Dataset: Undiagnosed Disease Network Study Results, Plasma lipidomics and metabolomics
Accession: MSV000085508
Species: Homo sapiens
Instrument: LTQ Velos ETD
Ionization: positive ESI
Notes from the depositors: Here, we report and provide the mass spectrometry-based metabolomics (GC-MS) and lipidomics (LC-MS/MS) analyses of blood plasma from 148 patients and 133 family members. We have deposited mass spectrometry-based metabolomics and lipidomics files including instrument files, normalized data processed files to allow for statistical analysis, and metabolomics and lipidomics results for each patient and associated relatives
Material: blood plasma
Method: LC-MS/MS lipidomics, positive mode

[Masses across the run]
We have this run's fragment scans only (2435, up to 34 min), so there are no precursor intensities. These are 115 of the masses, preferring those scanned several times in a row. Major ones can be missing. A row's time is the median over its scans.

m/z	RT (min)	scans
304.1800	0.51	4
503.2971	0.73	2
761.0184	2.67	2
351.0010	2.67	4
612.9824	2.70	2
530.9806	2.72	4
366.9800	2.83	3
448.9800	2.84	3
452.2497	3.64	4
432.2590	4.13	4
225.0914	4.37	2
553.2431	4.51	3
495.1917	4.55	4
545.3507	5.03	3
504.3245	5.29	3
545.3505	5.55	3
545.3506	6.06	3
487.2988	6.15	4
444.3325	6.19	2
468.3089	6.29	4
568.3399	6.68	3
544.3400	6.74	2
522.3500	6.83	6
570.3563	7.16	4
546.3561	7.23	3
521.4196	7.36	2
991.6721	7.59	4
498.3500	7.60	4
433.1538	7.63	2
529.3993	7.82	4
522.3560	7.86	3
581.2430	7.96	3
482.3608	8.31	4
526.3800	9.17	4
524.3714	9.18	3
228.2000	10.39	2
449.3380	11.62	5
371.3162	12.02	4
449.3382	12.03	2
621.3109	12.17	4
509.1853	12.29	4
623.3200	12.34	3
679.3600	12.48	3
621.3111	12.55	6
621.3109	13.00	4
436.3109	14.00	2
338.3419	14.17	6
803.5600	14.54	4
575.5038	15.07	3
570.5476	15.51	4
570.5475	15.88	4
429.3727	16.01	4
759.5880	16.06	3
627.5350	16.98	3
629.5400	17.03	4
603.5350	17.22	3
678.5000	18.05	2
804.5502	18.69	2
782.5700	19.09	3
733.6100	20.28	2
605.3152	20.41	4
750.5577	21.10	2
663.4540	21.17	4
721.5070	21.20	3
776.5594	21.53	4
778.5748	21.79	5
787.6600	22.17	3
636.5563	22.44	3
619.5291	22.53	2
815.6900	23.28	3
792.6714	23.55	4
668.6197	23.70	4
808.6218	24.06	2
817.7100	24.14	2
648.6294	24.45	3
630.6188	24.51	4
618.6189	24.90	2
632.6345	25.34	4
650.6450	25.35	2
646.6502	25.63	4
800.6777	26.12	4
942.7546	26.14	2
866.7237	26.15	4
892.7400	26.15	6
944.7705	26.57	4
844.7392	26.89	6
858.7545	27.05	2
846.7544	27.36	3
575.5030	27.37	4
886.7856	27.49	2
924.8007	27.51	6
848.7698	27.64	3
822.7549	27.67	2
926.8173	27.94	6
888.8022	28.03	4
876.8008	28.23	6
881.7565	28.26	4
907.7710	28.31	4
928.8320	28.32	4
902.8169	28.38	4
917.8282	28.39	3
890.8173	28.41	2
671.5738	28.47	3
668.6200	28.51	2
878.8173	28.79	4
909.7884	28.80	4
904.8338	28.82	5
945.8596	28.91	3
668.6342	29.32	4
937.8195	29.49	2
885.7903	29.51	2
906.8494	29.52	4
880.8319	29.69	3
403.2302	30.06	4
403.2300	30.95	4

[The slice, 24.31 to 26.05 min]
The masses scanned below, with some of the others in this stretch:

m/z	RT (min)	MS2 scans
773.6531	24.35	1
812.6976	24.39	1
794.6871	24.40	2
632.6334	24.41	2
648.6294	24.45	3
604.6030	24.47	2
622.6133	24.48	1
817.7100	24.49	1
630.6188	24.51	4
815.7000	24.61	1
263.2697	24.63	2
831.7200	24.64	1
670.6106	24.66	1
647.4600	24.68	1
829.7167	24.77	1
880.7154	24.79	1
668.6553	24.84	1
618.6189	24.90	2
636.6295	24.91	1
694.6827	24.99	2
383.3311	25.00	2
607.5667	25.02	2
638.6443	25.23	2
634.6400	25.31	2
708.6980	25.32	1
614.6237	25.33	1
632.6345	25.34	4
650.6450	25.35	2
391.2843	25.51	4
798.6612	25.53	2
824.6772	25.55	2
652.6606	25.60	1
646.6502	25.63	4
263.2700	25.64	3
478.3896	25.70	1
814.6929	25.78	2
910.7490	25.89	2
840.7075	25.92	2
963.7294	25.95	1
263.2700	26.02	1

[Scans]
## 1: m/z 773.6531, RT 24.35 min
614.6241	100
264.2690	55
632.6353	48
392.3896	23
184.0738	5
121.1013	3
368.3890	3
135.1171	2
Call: Probably PE-Cer 42:1;O2, C44H89N2O6P, as [M+H]+. (p = 0.73).
Peaks:
m/z 632.6353 C42H82NO2+
m/z 614.6241 C42H80NO+
m/z 392.3896 C26H50NO+
m/z 264.2690 C18H34N+
m/z 184.0738 C5H15NO4P+

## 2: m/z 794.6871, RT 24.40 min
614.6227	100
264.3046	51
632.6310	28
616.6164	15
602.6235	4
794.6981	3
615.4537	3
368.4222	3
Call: Tentatively the lipid HexCer 42:1;O2 (C48H93NO8, [M+H-H2O]+). (p = 0.65).
Peaks:
m/z 614.6227 C42H80NO+
m/z 602.6235 C41H80NO+

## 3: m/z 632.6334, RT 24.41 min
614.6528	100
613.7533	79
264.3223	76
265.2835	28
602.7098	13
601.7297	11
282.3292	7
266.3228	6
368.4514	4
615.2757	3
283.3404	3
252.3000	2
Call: Likely inorganic or metal-containing ion. (p = 0.80)

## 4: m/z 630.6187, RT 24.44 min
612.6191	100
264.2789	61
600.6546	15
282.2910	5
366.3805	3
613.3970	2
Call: Tentative composition C42H80NO2+. This scan alone may not settle the call. Some main peaks are unassigned, so the spectrum may be mixed.

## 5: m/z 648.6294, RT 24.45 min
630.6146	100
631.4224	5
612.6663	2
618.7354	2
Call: Composition C42H82NO3+; not identified further. This scan alone may not settle the call.

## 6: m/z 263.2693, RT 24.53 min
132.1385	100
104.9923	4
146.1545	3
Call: Tentative composition C14H35N2O2+. (p = 0.74).
Peaks:
m/z 132.1385 C7H18NO+

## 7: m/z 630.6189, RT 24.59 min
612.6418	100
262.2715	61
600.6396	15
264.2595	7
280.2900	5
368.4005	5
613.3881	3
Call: Tentative composition C42H80NO2+. Another ion of the same compound would help confirm this. Some main peaks are unassigned, so the spectrum may be mixed.

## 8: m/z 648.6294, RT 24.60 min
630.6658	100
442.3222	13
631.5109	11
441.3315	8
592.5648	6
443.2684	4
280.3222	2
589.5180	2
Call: Tentative composition C42H82NO3+.

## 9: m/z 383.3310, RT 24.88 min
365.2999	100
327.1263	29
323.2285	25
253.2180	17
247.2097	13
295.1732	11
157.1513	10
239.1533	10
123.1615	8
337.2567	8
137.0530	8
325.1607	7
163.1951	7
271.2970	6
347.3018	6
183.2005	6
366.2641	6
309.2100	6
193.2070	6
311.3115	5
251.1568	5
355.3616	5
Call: Tentative composition C27H43O+. This scan alone may not settle the call.

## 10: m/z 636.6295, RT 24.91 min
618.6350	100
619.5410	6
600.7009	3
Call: Tentative composition C41H82NO3+. Some main peaks are unassigned, so the spectrum may be mixed.

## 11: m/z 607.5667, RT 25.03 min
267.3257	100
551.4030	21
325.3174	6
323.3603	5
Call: Composition C39H75O4+; not identified further. This scan alone may not settle the call.

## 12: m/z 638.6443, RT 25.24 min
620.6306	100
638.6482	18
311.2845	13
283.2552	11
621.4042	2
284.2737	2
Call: Tentative composition C41H84NO3+.

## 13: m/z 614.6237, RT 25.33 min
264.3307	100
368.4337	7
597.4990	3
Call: Tentative composition C42H80NO+. Another ion of the same compound would help confirm this. Some main peaks are unassigned, so the spectrum may be mixed.

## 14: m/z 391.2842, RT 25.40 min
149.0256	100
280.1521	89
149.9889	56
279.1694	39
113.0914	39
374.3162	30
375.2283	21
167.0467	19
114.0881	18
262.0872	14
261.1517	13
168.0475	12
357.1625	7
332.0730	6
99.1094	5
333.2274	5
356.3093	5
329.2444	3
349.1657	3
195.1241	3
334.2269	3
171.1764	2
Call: Tentative composition C24H39O4+. Some main peaks are unassigned, so the spectrum may be mixed.

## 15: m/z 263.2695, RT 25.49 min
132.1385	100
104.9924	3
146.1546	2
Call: Tentative composition C14H35N2O2+. (p = 0.74).
Peaks:
m/z 132.1385 C7H18NO+

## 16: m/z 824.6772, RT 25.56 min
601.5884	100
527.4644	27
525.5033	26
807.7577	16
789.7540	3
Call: Composition C52H90NO6+; not identified further. This scan alone may not settle the call.

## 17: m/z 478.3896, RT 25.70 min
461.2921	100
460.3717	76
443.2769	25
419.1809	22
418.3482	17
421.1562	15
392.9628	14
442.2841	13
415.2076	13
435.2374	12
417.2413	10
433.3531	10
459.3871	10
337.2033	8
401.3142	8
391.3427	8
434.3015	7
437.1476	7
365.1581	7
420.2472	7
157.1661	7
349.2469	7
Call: Tentative composition C29H52NO4+. This scan alone may not settle the call.

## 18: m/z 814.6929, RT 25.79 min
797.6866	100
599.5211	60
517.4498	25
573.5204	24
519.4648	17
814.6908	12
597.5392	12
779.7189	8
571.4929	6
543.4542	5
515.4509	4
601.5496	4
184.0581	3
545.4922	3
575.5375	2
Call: Tentative composition C51H92NO6+. (p = 0.67).
Peaks:
m/z 814.6908 precursor
m/z 797.6866 C51H91NO5+•
m/z 571.4929 C34H67O6+
m/z 519.4648 C33H61NO3+•
m/z 517.4498 C33H59NO3+•

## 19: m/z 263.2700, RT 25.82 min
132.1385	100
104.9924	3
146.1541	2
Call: Tentative composition C14H35N2O2+. (p = 0.74).
Peaks:
m/z 132.1385 C7H18NO+

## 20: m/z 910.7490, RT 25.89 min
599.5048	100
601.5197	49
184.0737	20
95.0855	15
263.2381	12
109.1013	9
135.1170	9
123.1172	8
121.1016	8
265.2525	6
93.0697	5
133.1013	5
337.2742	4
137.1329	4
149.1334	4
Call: Tentative composition C57H100NO7+.
Peaks:
m/z 601.5197 C39H69O4+
m/z 599.5048 C39H67O4+
m/z 337.2742 C21H37O3+
m/z 265.2525 C18H33O+
m/z 263.2381 C18H31O+
m/z 149.1334 C11H17+
m/z 137.1329 C10H17+
m/z 135.1170 C10H15+
m/z 133.1013 C10H13+
m/z 123.1172 C9H15+
m/z 121.1016 C9H13+
m/z 109.1013 C8H13+
m/z 95.0855 C7H11+
m/z 93.0697 C7H9+

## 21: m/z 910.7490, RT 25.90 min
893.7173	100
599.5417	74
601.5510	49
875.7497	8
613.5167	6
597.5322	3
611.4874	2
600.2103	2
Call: Tentative composition C57H100NO7+. This scan alone may not settle the call.

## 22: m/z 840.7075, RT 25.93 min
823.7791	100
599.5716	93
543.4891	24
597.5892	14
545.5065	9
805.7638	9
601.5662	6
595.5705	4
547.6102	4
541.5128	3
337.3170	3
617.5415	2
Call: Composition C53H94NO6+; not identified further. This scan alone may not settle the call.

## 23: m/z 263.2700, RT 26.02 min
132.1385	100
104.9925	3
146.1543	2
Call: Tentative composition C14H35N2O2+. (p = 0.74).
Peaks:
m/z 132.1385 C7H18NO+

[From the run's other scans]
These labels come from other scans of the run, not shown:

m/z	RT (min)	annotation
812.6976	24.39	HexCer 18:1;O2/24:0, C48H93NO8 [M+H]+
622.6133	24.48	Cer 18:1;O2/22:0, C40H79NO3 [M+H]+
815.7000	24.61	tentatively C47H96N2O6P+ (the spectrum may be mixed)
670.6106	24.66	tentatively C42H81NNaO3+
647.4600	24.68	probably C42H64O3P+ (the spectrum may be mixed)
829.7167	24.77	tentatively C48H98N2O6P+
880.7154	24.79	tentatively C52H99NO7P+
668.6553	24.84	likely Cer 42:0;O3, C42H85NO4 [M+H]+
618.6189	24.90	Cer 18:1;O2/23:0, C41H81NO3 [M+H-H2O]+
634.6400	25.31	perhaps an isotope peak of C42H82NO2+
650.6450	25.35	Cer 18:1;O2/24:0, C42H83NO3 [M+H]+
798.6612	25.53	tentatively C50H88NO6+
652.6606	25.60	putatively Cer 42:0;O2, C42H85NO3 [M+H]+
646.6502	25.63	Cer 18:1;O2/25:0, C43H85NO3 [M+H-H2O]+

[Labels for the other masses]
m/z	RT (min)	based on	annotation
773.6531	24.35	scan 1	likely PE-Cer 42:1;O2, C44H89N2O6P [M+H]+
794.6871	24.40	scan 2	tentatively HexCer 42:1;O2, C48H93NO8 [M+H-H2O]+
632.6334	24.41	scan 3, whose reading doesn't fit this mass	no label
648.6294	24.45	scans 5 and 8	probably C42H82NO3+
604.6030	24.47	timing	probably [M+H-H2O]+ of the molecule that gives 622.6133 (Cer 18:1;O2/22:0)
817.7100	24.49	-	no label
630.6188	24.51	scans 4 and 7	tentatively C42H80NO2+ (the spectrum may be mixed)
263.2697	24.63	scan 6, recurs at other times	tentatively C14H35N2O2+ (perhaps background, or a peak's tail)
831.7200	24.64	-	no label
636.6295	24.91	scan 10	tentatively C41H82NO3+ (the spectrum may be mixed)
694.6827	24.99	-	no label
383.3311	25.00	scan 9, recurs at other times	tentatively C27H43O+ (perhaps background, or a peak's tail)
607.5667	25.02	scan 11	probably C39H75O4+
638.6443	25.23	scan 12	tentatively C41H84NO3+
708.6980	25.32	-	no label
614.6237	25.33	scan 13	tentatively C42H80NO+ (the spectrum may be mixed)
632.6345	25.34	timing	probably [M+H-H2O]+ of the molecule that gives 650.6450 (Cer 18:1;O2/24:0)
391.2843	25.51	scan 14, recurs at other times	tentatively C24H39O4+ (the spectrum may be mixed) (perhaps background, or a peak's tail)
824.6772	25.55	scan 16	probably C52H90NO6+
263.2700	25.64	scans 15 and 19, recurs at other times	tentatively C14H35N2O2+ (perhaps background, or a peak's tail)
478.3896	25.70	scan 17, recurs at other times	tentatively C29H52NO4+ (perhaps background, or a peak's tail)
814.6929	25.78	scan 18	tentatively C51H92NO6+
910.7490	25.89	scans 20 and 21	tentatively C57H100NO7+
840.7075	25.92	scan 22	probably C53H94NO6+
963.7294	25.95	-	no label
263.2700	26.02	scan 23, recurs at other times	tentatively C14H35N2O2+ (perhaps background, or a peak's tail)

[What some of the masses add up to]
- At 24.48 min, 2 masses probably come from one molecule, Cer 18:1;O2/22:0 (C40H79NO3): 622.6133 [M+H]+ and 604.6030 [M+H-H2O]+.
- At 25.35 min, 2 masses probably come from one molecule, Cer 18:1;O2/24:0 (C42H83NO3): 650.6450 [M+H]+ and 632.6345 [M+H-H2O]+.